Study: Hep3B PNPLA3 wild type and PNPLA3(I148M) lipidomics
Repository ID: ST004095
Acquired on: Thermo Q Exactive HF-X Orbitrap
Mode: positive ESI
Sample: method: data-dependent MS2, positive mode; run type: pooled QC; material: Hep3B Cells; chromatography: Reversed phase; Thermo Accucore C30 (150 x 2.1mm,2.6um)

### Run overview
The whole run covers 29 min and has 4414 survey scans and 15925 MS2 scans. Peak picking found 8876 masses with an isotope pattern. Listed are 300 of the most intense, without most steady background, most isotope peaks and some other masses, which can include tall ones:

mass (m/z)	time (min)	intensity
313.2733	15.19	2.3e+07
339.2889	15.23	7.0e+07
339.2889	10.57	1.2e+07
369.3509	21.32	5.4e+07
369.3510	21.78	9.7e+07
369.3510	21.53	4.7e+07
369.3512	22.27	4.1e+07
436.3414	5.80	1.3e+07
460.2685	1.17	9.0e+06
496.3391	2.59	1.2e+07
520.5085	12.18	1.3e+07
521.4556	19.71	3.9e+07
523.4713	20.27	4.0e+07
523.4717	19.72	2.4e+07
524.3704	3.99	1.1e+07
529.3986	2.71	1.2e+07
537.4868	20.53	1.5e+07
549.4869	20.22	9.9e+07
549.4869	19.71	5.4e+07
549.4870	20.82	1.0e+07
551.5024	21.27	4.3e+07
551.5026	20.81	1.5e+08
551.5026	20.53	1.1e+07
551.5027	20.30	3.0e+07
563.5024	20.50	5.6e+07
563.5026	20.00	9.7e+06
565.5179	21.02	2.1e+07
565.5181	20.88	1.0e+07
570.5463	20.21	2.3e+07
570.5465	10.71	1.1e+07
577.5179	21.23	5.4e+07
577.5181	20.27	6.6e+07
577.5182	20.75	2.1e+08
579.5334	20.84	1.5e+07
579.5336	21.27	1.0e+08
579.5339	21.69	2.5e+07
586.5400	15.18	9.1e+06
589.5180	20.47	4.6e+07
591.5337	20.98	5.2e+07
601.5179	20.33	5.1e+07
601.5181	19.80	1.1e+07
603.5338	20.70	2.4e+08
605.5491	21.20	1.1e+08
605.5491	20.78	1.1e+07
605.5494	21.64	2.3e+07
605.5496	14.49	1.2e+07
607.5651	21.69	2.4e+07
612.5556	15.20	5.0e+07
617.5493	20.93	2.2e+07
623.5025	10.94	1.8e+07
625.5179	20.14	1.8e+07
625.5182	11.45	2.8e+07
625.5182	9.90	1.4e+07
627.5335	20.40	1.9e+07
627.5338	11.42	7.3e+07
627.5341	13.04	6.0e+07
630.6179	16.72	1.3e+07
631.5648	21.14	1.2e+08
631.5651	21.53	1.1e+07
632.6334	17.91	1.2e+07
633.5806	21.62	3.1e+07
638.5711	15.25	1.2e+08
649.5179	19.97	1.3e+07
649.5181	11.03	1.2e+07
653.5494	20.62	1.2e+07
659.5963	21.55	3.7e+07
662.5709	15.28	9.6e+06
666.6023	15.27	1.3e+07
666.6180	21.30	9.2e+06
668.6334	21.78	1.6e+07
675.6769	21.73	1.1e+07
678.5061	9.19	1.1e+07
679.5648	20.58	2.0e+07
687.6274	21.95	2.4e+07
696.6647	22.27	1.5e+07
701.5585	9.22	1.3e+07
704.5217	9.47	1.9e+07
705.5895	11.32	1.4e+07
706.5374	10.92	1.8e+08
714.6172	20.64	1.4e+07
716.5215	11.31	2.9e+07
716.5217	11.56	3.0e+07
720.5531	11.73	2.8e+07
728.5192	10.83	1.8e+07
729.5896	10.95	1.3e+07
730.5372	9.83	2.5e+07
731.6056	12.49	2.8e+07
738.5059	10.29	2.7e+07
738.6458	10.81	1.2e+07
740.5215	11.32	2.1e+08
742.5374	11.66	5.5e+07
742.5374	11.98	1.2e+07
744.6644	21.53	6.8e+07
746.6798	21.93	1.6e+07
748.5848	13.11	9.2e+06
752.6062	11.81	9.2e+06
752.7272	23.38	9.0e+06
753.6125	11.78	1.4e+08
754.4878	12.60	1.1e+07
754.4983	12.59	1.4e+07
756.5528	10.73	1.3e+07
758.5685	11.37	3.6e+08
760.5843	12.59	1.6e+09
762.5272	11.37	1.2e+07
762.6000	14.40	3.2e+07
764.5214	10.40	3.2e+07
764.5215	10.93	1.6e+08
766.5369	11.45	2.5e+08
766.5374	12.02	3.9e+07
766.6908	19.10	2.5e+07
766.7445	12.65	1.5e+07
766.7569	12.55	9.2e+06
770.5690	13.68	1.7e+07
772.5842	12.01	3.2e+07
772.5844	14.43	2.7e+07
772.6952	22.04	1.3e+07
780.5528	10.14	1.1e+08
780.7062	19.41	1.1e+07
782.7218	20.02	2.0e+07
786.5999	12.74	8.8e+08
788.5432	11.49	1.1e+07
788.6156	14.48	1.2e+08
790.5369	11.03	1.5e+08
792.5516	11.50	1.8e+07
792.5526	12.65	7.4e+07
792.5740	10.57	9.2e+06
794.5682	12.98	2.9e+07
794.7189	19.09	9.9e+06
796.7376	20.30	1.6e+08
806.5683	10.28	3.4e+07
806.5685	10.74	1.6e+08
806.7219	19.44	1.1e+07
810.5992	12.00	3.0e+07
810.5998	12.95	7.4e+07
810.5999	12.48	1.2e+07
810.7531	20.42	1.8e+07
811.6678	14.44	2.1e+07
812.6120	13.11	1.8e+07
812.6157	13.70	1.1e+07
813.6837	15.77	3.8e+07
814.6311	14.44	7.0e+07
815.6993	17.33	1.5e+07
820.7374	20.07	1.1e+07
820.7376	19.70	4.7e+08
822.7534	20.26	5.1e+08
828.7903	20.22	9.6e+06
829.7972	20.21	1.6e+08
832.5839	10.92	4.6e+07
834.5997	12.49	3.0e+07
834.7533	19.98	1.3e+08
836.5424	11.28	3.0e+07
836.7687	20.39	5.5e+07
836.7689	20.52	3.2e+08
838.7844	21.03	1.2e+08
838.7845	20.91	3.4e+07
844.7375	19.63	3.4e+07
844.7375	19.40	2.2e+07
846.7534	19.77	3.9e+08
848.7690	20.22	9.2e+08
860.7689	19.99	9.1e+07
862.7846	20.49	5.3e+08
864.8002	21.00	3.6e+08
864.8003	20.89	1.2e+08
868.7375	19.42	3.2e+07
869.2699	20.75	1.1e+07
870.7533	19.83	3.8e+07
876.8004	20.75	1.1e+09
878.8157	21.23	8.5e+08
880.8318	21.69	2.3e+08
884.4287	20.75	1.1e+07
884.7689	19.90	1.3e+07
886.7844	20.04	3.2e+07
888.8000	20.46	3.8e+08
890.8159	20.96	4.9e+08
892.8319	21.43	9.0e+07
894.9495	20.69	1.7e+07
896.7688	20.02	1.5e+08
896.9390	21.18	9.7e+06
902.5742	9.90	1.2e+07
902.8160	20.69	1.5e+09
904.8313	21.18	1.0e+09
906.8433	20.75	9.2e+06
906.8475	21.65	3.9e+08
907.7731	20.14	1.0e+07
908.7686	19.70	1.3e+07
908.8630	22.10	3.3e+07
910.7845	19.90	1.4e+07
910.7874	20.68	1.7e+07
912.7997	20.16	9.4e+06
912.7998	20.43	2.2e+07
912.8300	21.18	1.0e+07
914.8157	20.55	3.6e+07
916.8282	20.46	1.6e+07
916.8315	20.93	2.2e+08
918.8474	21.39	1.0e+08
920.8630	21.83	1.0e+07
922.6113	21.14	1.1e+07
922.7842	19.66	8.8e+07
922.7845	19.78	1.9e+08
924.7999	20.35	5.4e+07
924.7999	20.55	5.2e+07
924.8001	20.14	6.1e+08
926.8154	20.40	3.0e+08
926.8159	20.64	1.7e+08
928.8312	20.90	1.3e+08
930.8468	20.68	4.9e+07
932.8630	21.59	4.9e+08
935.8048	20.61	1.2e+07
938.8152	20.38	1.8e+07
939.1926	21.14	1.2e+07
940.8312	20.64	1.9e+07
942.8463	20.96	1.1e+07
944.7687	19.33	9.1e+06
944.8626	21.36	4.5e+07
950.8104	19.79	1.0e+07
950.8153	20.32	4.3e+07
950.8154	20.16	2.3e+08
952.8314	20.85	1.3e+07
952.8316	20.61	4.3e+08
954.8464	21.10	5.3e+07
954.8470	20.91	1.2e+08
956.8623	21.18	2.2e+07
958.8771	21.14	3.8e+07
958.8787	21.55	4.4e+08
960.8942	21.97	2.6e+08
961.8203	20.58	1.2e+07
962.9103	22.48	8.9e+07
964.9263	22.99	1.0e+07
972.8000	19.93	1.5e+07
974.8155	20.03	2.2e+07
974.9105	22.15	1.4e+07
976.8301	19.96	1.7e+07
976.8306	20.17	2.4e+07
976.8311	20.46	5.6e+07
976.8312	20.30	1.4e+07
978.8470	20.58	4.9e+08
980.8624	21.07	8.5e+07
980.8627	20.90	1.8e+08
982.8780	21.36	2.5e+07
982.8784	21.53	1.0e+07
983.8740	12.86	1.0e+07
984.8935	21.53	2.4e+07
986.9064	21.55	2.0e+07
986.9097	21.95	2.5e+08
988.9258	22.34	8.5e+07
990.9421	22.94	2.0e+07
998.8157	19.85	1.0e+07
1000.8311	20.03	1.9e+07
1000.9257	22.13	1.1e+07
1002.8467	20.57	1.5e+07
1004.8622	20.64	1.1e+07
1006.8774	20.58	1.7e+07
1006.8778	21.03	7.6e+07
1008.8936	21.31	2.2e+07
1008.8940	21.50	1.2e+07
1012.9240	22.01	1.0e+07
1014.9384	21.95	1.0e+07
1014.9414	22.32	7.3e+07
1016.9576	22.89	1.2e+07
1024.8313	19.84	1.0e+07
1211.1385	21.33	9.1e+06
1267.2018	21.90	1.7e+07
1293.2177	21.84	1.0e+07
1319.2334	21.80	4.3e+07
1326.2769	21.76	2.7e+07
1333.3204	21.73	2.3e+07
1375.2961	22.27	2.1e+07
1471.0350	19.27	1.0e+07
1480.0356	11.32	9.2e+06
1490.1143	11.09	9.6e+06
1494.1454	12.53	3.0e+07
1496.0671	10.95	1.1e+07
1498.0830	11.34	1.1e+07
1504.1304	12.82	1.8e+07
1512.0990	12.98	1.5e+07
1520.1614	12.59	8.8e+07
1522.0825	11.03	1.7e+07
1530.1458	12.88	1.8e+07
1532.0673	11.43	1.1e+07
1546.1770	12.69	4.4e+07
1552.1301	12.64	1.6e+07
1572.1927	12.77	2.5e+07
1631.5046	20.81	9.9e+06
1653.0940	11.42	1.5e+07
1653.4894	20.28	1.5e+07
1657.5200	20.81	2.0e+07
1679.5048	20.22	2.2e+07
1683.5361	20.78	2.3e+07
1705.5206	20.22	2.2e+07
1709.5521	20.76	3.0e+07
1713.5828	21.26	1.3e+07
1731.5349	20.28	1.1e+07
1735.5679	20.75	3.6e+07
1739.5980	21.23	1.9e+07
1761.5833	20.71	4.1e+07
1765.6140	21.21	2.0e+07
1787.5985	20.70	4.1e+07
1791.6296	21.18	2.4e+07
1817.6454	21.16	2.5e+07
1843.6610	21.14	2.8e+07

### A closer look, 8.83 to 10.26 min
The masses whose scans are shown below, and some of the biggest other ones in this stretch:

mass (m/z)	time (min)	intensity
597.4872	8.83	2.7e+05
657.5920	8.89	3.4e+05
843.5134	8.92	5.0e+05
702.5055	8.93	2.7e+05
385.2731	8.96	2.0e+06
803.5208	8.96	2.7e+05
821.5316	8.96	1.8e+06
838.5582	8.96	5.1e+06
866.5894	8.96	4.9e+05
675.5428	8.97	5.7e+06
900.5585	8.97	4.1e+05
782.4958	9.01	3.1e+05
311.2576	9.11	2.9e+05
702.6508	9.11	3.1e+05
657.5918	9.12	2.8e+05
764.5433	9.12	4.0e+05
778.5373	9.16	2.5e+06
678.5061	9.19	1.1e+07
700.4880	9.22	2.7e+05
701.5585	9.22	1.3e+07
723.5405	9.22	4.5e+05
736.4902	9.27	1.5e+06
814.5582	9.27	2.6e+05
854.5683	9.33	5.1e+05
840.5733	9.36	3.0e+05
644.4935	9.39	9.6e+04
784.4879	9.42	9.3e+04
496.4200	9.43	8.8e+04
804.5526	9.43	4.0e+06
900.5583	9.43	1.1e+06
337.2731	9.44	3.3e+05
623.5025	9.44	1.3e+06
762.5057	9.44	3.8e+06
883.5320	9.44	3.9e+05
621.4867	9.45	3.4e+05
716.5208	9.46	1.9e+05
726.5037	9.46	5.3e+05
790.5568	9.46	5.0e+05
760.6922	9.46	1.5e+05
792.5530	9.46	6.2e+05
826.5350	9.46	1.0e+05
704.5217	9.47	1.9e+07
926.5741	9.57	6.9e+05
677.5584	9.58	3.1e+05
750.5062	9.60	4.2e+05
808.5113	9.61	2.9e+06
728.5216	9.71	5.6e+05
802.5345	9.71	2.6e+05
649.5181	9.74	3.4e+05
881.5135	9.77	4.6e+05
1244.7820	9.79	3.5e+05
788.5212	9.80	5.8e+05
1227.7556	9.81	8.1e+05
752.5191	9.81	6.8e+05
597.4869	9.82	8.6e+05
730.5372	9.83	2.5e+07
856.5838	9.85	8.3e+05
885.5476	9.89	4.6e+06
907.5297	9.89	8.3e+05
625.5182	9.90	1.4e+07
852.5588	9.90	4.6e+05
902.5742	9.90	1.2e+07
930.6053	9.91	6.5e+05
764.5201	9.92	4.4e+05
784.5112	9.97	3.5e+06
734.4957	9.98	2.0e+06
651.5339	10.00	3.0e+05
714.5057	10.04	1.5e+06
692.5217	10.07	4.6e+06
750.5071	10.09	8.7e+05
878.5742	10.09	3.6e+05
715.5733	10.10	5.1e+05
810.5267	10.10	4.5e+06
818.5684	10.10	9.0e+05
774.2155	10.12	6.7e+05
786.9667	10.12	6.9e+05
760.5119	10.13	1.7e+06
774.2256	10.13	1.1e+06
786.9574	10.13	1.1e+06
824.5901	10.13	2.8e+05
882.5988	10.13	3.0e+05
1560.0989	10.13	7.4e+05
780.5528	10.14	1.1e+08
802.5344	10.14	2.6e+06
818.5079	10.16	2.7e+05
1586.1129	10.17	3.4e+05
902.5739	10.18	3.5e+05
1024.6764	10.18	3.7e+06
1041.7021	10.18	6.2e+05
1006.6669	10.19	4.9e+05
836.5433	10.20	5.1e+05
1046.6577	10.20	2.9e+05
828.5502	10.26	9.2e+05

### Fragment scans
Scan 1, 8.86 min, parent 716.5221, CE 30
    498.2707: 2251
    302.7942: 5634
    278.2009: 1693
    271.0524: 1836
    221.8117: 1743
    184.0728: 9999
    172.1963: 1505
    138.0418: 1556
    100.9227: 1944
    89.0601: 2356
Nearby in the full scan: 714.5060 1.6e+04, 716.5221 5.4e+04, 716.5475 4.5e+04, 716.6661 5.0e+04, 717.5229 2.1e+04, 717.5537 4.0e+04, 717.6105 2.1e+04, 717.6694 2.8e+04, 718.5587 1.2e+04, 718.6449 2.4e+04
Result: C39H75NO8P+; most likely C39H74NO8P as [M+H]+. No structure assigned. (p = 0.75) The spectrum may be mixed.
Assigned peaks: 184.0728 = C5H15NO4P+; 271.0524 = C15H12O3P+

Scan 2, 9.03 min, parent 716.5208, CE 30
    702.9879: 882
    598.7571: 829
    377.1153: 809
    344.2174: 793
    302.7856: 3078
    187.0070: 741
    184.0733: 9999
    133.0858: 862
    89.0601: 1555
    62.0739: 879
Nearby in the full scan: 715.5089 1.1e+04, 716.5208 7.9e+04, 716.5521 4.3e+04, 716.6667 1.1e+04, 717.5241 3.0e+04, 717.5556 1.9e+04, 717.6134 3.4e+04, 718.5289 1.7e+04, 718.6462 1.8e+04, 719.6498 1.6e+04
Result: Best ion formula, uncertain: C39H75NO8P+. (p = 0.79).
Assigned peaks: 184.0733 = C5H15NO4P+

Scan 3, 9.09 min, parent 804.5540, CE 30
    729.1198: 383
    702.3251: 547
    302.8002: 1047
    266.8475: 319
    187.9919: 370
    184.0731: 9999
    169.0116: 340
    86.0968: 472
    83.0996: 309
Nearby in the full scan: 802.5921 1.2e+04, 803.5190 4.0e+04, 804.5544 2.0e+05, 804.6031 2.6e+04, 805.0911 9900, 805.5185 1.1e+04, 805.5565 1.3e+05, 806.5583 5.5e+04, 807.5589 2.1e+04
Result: Level 3: PC 38:7 | C46H78NO8P | [M+H]+.
Assigned peaks: 86.0968 = C5H12N+; 184.0731 = C5H15NO4P+

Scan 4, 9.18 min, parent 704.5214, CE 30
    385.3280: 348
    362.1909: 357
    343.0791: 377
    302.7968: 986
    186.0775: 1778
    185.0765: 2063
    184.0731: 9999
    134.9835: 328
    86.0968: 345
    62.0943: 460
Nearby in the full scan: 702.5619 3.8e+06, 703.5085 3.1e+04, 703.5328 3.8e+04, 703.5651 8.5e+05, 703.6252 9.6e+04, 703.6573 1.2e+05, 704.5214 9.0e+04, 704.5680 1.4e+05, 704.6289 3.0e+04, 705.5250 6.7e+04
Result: Lipid PC 30:1 (C38H74NO8P, [M+H]+); chains and positions are not fixed. A better scan would help confirm this. (p = 0.93) The spectrum may be mixed.
Assigned peaks: 184.0731 = C5H15NO4P+

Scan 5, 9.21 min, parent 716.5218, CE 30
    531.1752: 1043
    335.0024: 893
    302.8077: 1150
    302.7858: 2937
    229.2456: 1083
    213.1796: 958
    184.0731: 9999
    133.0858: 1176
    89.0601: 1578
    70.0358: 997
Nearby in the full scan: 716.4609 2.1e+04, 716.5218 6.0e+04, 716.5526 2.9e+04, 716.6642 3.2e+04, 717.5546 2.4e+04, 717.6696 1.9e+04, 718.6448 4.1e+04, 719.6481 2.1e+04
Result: C39H75NO8P+; most likely C39H74NO8P as [M+H]+. No structure assigned. (p = 0.75) Likely class: Glycerophospholipids. The spectrum may be mixed.
Assigned peaks: 184.0731 = C5H15NO4P+

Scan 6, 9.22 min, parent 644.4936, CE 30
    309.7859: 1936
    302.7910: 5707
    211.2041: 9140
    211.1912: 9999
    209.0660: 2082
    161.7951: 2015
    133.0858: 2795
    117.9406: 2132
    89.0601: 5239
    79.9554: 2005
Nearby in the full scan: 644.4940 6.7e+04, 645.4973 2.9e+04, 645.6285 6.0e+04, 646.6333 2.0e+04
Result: Best ion formula, uncertain: C32H70NO11+.

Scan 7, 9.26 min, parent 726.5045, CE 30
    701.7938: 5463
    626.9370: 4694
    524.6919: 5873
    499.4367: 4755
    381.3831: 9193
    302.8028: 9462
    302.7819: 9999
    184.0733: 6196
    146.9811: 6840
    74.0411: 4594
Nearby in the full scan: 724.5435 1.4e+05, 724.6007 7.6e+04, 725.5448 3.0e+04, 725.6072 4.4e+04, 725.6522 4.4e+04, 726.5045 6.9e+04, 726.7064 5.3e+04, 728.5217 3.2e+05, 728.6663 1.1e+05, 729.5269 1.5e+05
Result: Comes out with scan 4, and together they fit one molecule, C38H74NO8P, as [M+H]+ there and [M+Na]+ here. So this ion is probably C38H74NNaO8P+.

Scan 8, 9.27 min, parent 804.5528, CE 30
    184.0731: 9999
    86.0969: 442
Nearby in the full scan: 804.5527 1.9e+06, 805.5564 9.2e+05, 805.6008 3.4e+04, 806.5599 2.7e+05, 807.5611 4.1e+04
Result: Level 3: PC 38:7 | C46H78NO8P | [M+H]+.
Assigned peaks: 86.0969 = C5H12N+; 184.0731 = C5H15NO4P+

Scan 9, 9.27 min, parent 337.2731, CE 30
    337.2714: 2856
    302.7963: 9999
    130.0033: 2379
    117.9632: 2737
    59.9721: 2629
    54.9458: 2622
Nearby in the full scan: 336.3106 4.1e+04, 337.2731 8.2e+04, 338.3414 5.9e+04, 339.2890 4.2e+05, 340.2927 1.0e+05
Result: The ion is C21H37O3+. A better scan would help confirm this. Much of the strong signal is not assigned to this ion.

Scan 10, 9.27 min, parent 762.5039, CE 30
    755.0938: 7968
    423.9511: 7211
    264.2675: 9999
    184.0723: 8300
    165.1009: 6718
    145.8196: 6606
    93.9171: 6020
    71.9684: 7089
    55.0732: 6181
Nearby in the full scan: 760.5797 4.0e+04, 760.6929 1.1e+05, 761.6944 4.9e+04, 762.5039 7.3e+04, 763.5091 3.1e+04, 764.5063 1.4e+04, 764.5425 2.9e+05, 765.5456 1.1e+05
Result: The ion is C43H73NO8P+. A better scan would help confirm this. Much of the strong signal is not assigned to this ion.

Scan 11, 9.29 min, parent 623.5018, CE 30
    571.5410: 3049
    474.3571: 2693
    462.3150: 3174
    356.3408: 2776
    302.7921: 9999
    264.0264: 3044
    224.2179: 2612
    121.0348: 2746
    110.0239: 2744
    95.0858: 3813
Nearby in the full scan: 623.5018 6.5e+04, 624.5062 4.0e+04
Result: No formula scored well. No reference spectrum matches.

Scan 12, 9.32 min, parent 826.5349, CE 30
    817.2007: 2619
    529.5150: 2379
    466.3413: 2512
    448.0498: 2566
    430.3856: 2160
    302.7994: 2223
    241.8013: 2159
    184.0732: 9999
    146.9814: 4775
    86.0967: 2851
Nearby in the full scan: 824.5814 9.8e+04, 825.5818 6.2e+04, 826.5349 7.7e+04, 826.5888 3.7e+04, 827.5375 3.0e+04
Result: This mass peaks at the same time as that of scan 3, and the two masses fit one molecule, C46H78NO8P, as [M+H]+ there and [M+Na]+ here. That would make the ion C46H78NNaO8P+.

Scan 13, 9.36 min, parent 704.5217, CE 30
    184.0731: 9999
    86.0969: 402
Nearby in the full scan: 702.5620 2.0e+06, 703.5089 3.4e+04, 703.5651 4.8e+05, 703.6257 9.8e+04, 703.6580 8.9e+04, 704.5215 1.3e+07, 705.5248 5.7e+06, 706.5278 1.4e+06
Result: Lipid PC 30:1 (C38H74NO8P, [M+H]+); chains and positions are not fixed. (p = 0.99).
Assigned peaks: 86.0969 = C5H12N+; 184.0731 = C5H15NO4P+

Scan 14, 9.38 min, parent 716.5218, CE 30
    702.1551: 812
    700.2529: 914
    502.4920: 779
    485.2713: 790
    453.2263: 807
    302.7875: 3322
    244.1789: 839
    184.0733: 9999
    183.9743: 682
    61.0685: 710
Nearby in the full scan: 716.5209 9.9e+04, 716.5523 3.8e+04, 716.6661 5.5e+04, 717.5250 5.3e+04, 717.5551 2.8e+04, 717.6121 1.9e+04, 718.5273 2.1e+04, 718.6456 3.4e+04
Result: Best ion formula, uncertain: C39H75NO8P+. (p = 0.80). Likely class: Glycerophospholipids.
Assigned peaks: 184.0733 = C5H15NO4P+

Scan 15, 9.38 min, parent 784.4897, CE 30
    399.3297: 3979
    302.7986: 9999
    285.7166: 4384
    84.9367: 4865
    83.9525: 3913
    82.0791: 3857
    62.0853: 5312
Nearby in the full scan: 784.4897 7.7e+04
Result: Best ion formula, uncertain: C43H72NNaO8P+. This ion alone may not settle the call. Much of the strong signal is not assigned to this ion.

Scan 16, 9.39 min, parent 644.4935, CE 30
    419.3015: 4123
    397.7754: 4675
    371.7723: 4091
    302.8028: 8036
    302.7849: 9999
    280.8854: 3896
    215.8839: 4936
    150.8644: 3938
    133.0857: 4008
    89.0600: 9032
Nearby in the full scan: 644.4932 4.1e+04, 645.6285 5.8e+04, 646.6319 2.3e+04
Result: Best ion formula, uncertain: C32H70NO11+. Much of the strong signal is not assigned to this ion.

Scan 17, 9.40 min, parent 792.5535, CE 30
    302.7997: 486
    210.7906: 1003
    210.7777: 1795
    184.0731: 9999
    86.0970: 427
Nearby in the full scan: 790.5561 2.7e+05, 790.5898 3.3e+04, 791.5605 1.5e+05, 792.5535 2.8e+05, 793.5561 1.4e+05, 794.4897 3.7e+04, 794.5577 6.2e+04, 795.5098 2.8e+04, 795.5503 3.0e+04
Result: Best ion formula, uncertain: C45H79NO8P+. (p = 0.75). Likely class: Glycerophospholipids.
Assigned peaks: 86.0970 = C5H12N+; 184.0731 = C5H15NO4P+

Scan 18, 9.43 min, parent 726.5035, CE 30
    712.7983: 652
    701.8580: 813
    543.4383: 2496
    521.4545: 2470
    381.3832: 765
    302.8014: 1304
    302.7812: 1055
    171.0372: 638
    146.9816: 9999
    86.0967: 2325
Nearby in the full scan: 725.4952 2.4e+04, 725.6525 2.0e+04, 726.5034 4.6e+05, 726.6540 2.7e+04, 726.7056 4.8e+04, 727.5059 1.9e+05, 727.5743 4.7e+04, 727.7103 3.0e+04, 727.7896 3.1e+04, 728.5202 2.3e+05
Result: This mass peaks at the same time as that of scan 4, and the two masses fit one molecule, C38H74NO8P, as [M+H]+ there and [M+Na]+ here. Probably PC 30:1, C38H74NO8P, as [M+Na]+. (p = 0.74).
Assigned peaks: 86.0967 = C5H12N+; 146.9816 = C2H5NaO4P+; 521.4545 = C31H62NaO4+; 543.4383 = C33H60NaO4+

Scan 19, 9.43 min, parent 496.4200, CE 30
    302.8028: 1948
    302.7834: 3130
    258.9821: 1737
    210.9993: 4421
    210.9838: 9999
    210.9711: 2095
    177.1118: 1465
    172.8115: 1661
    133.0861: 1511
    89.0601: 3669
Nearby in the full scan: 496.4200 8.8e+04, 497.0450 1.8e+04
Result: Best ion formula, uncertain: C26H58NO7+. This spectrum alone may not be enough to confirm it. Much of the strong signal is not assigned to this ion.

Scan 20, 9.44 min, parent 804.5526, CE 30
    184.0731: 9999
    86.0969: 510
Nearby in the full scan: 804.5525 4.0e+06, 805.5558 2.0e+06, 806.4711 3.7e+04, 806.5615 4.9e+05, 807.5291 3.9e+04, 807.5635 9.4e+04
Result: C46H79NO8P+; most likely C46H78NO8P as [M+H]+. No structure assigned. (p = 0.98). Likely class: Glycerophospholipids.
Assigned peaks: 86.0969 = C5H12N+; 184.0731 = C5H15NO4P+

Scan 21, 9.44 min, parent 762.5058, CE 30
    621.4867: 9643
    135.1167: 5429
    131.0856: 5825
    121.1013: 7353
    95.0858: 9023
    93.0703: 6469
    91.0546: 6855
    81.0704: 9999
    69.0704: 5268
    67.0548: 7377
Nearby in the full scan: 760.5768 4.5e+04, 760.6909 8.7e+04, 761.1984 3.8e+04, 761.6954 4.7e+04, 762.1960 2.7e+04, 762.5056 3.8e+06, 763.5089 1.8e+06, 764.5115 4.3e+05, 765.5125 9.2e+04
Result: PE 38:7, C43H72NO8P, [M+H]+; phosphatidylethanolamine by its class-specific fragments. Sum composition; the individual chains are not resolved.
Assigned peaks: 67.0548 = C5H7+; 69.0704 = C5H9+; 81.0704 = C6H9+; 91.0546 = C7H7+; 93.0703 = C7H9+; 95.0858 = C7H11+; 121.1013 = C9H13+; 131.0856 = C10H11+; 135.1167 = C10H15+

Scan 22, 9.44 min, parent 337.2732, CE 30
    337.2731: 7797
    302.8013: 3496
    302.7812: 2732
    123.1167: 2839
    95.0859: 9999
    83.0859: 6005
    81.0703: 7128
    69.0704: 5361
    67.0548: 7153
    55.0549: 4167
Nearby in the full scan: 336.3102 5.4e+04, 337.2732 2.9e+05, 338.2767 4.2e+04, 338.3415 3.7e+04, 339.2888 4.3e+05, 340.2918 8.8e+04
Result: Tentatively the lipid MG 18:2 (C21H38O4, [M+H-H2O]+). (p = 0.68).
Assigned peaks: 55.0549 = C4H7+; 67.0548 = C5H7+; 69.0704 = C5H9+; 81.0703 = C6H9+; 83.0859 = C6H11+; 95.0859 = C7H11+; 123.1167 = C9H15+; 337.2731 = precursor

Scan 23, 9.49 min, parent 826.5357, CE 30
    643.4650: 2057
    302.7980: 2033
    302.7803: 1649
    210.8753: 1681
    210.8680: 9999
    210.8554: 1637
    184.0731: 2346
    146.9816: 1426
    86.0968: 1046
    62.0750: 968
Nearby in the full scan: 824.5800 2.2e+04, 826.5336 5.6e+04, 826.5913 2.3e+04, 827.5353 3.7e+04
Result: This mass peaks at the same time as that of scan 3, and together they fit one molecule, C46H78NO8P, as [M+H]+ there and [M+Na]+ here. So this ion is probably C46H78NNaO8P+.

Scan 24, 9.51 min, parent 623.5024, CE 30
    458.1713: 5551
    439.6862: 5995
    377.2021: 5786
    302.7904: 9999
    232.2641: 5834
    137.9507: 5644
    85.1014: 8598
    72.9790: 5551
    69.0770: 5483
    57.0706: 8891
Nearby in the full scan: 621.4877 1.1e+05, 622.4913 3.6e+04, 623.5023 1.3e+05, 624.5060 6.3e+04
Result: The ion is C41H67O4+. A better scan would help confirm this. Much of the strong signal is not assigned to this ion.

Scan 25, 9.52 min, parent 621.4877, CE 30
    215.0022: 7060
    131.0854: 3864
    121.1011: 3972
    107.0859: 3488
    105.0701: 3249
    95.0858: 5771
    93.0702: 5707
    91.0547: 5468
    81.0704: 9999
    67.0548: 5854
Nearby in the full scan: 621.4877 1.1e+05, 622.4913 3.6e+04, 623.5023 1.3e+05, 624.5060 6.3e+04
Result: No formula scored well. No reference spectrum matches.

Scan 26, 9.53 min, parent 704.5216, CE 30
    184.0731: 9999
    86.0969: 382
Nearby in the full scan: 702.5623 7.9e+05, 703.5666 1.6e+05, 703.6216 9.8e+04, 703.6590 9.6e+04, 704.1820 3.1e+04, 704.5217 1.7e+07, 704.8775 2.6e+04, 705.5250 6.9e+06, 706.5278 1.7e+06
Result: Lipid PC 30:1 (C38H74NO8P, [M+H]+); chains and positions are not fixed. (p = 0.99).
Assigned peaks: 184.0731 = C5H15NO4P+

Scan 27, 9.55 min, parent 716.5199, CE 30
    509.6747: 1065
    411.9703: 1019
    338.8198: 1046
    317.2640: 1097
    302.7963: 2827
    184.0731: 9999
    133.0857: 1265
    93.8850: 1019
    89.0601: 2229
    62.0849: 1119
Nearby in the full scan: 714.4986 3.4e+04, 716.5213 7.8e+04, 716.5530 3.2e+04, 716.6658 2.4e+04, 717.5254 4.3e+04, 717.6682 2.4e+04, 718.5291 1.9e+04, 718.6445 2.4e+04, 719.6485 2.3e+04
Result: Best ion formula, uncertain: C39H75NO8P+. A better scan would help confirm this. (p = 0.78).
Assigned peaks: 184.0731 = C5H15NO4P+

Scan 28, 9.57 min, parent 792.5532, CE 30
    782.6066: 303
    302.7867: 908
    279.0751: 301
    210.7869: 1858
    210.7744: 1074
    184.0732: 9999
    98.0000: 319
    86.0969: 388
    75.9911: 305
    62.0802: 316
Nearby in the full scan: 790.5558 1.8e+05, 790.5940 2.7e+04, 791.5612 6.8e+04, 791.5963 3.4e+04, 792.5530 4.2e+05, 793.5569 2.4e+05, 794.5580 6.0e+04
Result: Best ion formula, uncertain: C45H79NO8P+. (p = 0.80). Likely class: Glycerophospholipids.
Assigned peaks: 184.0732 = C5H15NO4P+

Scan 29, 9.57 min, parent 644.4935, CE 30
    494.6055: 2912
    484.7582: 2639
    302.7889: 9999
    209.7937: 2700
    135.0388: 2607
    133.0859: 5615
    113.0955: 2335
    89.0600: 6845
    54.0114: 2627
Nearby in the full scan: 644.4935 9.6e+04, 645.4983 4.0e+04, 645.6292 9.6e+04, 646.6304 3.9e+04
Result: Best ion formula, uncertain: C32H70NO11+. Much of the strong signal is not assigned to this ion.

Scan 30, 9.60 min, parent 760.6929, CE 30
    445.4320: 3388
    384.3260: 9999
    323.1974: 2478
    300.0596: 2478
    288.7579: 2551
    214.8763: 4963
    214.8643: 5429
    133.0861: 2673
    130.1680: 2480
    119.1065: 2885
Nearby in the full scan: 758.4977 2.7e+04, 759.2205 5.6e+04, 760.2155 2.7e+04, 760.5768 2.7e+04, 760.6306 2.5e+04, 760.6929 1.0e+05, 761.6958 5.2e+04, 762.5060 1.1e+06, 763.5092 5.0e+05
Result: No formula scored well. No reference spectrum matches.

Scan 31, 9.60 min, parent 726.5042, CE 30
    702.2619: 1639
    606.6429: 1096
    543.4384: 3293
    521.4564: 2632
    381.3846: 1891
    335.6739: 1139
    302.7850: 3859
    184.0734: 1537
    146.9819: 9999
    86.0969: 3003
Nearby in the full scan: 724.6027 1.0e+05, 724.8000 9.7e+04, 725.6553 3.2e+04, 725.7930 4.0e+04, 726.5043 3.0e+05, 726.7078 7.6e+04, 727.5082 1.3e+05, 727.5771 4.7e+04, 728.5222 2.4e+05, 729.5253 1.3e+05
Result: This mass peaks at the same time as that of scan 4, and together they fit one molecule, C38H74NO8P, as [M+H]+ there and [M+Na]+ here. Probably PC 30:1, C38H74NO8P, as [M+Na]+. (p = 0.79).
Assigned peaks: 86.0969 = C5H12N+; 146.9819 = C2H5NaO4P+; 543.4384 = C33H60NaO4+

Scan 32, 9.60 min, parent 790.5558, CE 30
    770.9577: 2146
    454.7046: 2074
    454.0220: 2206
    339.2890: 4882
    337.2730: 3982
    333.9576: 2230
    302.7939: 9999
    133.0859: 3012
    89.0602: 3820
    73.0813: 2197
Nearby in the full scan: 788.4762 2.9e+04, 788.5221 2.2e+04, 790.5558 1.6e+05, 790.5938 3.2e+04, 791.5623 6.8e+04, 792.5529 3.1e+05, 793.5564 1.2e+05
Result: No formula scored well. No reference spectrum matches.

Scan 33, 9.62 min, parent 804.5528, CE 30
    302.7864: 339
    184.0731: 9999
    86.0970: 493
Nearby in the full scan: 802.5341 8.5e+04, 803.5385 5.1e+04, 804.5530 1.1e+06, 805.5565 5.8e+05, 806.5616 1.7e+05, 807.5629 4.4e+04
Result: Lipid: PC 38:7 (C46H78NO8P, [M+H]+). Only the total of carbons and double bonds is known.
Assigned peaks: 86.0970 = C5H12N+; 184.0731 = C5H15NO4P+

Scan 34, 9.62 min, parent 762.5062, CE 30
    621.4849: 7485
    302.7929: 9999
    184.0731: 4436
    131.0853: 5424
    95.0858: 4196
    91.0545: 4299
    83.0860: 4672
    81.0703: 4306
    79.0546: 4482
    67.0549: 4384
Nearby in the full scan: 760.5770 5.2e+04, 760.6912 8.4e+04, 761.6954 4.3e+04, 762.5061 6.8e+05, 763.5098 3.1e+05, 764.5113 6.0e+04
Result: Best ion formula, uncertain: C43H73NO8P+. (p = 0.85). Likely class: Glycerophospholipids.
Assigned peaks: 67.0549 = C5H7+; 79.0546 = C6H7+; 81.0703 = C6H9+; 83.0860 = C6H11+; 91.0545 = C7H7+; 95.0858 = C7H11+; 131.0853 = C10H11+; 184.0731 = C5H15NO4P+

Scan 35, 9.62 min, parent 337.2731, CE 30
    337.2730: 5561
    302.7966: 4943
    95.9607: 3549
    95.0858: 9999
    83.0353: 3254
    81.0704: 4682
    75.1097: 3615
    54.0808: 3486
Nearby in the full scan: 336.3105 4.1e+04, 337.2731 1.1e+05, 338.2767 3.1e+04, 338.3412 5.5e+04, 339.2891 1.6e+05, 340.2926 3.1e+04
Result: Best ion formula, uncertain: C21H37O3+.

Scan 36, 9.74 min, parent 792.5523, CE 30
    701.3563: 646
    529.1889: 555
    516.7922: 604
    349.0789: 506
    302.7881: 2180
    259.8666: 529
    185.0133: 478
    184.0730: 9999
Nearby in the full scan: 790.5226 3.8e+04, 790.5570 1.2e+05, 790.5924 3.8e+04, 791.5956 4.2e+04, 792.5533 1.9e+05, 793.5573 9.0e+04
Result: Best ion formula, uncertain: C45H79NO8P+. (p = 0.75). Likely class: Glycerophospholipids.
Assigned peaks: 184.0730 = C5H15NO4P+

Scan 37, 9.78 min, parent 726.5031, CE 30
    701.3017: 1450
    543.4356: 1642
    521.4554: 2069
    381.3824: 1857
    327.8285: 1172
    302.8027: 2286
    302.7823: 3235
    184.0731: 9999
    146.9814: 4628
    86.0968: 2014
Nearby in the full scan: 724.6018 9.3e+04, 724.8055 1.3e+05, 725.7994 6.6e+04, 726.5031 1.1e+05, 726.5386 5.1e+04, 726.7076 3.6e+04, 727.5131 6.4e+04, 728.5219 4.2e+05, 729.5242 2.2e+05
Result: This mass peaks at the same time as that of scan 4, and together they fit one molecule, C38H74NO8P, as [M+H]+ there and [M+Na]+ here. So this ion is probably C38H74NNaO8P+.
Assigned peaks: 86.0968 = C5H12N+; 146.9814 = C2H5NaO4P+; 521.4554 = C31H62NaO4+

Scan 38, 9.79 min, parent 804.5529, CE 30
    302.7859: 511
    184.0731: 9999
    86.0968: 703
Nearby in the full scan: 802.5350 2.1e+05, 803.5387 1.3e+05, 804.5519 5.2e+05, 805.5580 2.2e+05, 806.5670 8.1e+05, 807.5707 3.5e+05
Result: Lipid PC 38:7 (C46H78NO8P, [M+H]+); chains and positions are not fixed. (p = 0.96).
Assigned peaks: 86.0968 = C5H12N+; 184.0731 = C5H15NO4P+

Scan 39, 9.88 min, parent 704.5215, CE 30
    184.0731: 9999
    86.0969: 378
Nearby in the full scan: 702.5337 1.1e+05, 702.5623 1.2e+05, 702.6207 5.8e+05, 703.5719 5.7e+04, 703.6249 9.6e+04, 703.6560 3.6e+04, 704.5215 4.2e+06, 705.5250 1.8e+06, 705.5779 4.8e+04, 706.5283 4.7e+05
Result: C38H75NO8P+; most likely C38H74NO8P as [M+H]+. No structure assigned. (p = 0.90). Likely class: Glycerophospholipids.
Assigned peaks: 184.0731 = C5H15NO4P+

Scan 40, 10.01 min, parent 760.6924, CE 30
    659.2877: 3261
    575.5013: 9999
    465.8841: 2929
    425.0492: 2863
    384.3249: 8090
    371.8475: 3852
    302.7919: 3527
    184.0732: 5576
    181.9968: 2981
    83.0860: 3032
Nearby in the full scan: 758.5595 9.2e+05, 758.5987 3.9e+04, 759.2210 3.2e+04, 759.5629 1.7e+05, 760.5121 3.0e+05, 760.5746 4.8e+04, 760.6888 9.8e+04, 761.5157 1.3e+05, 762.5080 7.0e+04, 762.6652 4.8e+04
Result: No formula scored well. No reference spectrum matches. The spectrum may be mixed.

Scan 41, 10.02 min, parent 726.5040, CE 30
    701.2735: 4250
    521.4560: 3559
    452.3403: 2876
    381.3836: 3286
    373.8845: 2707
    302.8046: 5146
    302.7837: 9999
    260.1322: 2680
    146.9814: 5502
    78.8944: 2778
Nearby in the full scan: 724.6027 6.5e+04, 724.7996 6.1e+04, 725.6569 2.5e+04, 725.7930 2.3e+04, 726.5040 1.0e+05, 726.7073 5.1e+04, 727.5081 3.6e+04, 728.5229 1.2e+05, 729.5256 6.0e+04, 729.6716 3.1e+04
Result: This mass peaks at the same time as that of scan 4, and together they fit one molecule, C38H74NO8P, as [M+H]+ there and [M+Na]+ here. The ion is then C38H74NNaO8P+.

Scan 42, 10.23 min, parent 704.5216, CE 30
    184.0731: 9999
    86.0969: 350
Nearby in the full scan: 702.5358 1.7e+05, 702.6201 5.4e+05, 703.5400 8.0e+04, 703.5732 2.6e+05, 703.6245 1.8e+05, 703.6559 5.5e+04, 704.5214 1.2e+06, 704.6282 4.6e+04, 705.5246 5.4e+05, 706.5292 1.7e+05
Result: Level 3: PC 30:1 | C38H74NO8P | [M+H]+.
Assigned peaks: 184.0731 = C5H15NO4P+

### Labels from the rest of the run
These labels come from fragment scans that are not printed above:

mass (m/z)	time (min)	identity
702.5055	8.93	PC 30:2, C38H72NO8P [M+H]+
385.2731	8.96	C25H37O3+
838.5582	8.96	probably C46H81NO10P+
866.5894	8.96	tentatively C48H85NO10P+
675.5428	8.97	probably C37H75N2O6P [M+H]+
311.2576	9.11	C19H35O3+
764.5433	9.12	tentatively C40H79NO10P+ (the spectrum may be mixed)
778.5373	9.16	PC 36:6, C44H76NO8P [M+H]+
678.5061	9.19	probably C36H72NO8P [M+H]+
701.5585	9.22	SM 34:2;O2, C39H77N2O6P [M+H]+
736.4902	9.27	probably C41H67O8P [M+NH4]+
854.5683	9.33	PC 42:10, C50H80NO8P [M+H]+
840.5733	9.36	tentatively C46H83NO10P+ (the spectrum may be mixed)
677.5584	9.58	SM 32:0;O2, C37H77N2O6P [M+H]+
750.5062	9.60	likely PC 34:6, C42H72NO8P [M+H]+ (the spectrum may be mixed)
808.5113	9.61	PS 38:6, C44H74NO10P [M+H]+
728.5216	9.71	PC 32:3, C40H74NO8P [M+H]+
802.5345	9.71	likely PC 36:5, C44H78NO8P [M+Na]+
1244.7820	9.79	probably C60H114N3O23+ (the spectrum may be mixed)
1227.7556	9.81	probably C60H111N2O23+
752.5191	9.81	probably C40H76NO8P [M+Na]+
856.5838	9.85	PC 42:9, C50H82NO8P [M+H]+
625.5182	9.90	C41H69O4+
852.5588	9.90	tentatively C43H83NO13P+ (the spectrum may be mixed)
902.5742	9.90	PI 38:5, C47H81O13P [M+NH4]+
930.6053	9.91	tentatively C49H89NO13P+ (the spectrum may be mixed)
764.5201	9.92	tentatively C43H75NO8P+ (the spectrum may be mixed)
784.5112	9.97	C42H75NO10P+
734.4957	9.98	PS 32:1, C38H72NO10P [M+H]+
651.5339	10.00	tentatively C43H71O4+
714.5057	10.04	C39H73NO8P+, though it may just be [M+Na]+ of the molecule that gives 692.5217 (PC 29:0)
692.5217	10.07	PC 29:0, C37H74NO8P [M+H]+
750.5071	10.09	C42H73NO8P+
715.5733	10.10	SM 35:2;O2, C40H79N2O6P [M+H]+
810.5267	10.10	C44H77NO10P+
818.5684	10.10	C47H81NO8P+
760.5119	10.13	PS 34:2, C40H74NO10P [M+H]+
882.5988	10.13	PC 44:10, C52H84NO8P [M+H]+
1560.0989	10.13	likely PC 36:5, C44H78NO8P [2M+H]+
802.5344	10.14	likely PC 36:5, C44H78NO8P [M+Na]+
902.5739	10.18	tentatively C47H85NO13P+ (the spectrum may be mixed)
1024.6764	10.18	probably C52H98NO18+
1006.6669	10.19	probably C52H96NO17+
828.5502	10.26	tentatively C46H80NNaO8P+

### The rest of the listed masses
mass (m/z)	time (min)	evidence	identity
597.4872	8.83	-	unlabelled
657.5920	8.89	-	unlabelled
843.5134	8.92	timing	probably [M+Na]+ of the molecule that gives 838.5582 (C46H77O10P)
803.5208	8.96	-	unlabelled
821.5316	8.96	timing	probably [M+H]+ of the molecule that gives 838.5582 (C46H77O10P)
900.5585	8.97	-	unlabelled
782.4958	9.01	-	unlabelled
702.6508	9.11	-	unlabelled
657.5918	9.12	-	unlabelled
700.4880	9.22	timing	probably [M+Na]+ of the molecule that gives 678.5061 (C36H72NO8P)
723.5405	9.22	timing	probably [M+Na]+ of the molecule that gives 701.5585 (SM 34:2;O2)
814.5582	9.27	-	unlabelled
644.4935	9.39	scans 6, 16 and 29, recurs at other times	tentatively C32H70NO11+ (perhaps background, or a peak's tail)
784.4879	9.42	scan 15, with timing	probably [M+Na]+ of the molecule that gives 762.5057 (PE 38:7)
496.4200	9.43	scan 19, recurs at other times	tentatively C26H58NO7+ (the spectrum may be mixed) (perhaps background, or a peak's tail)
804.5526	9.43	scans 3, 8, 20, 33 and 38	PC 38:7, C46H78NO8P [M+H]+
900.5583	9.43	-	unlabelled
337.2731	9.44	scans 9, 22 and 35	tentatively MG 18:2, C21H38O4 [M+H-H2O]+
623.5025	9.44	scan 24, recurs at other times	probably C41H67O4+ (the spectrum may be mixed) (perhaps background, or a peak's tail)
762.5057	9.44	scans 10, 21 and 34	PE 38:7, C43H72NO8P [M+H]+
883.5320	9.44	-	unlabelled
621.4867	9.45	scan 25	unlabelled
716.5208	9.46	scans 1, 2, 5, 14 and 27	probably C39H74NO8P [M+H]+ (the spectrum may be mixed)
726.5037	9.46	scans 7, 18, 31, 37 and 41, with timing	probably [M+Na]+ of the molecule that gives 704.5217 (likely PC 30:1)
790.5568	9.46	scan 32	unlabelled
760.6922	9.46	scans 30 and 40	unlabelled
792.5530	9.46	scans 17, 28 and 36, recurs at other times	tentatively C45H79NO8P+ (perhaps background, or a peak's tail)
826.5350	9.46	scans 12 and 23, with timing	probably [M+Na]+ of the molecule that gives 804.5526 (PC 38:7)
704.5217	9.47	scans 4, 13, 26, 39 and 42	likely PC 30:1, C38H74NO8P [M+H]+ (the spectrum may be mixed)
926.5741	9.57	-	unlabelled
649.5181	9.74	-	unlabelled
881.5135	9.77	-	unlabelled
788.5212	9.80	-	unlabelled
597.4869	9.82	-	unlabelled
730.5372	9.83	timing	probably [M+H]+ of the molecule that gives 752.5191 (C40H76NO8P)
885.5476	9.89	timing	probably [M+H]+ of the molecule that gives 902.5742 (PI 38:5)
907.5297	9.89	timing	probably [M+Na]+ of the molecule that gives 902.5742 (PI 38:5)
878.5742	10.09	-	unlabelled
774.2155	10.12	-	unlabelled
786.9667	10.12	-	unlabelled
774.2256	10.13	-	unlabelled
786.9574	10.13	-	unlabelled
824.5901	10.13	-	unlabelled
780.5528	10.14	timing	probably [M+H]+ of the molecule that gives 802.5344 (likely PC 36:5)
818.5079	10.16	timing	probably [M+K]+ of the molecule that gives 802.5344 (likely PC 36:5)
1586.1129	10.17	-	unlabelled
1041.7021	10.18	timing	probably [M+NH4]+ of the molecule that gives 1024.6764 (C52H97NO18)
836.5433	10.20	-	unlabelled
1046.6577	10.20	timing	probably [M+Na]+ of the molecule that gives 1024.6764 (C52H97NO18)

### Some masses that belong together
- At 8.96 min, 3 masses probably come from one molecule, C46H77O10P: 838.5582 [M+NH4]+, 821.5316 [M+H]+ and 843.5134 [M+Na]+.
- At 9.19 min, 2 masses probably come from one molecule, C36H72NO8P: 678.5061 [M+H]+ and 700.4880 [M+Na]+.
- At 9.22 min, 2 masses probably come from one molecule, SM 34:2;O2 (C39H77N2O6P): 701.5585 [M+H]+ and 723.5405 [M+Na]+.
- At 9.43 min, 2 masses probably come from one molecule, PC 38:7 (C46H78NO8P): 804.5526 [M+H]+ and 826.5350 [M+Na]+.
- At 9.44 min, 2 masses probably come from one molecule, PE 38:7 (C43H72NO8P): 762.5057 [M+H]+ and 784.4879 [M+Na]+.
- At 9.47 min, 2 masses probably come from one molecule, likely PC 30:1 (C38H74NO8P): 704.5217 [M+H]+ and 726.5037 [M+Na]+.
- At 9.81 min, 2 masses probably come from one molecule, C40H76NO8P: 752.5191 [M+Na]+ and 730.5372 [M+H]+.
- At 9.90 min, 3 masses probably come from one molecule, PI 38:5 (C47H81O13P): 902.5742 [M+NH4]+, 885.5476 [M+H]+ and 907.5297 [M+Na]+.
- At 10.14 min, 3 masses probably come from one molecule, likely PC 36:5 (C44H78NO8P): 802.5344 [M+Na]+, 780.5528 [M+H]+ and 818.5079 [M+K]+.
- At 10.18 min, 3 masses probably come from one molecule, C52H97NO18: 1024.6764 [M+H]+, 1046.6577 [M+Na]+ and 1041.7021 [M+NH4]+.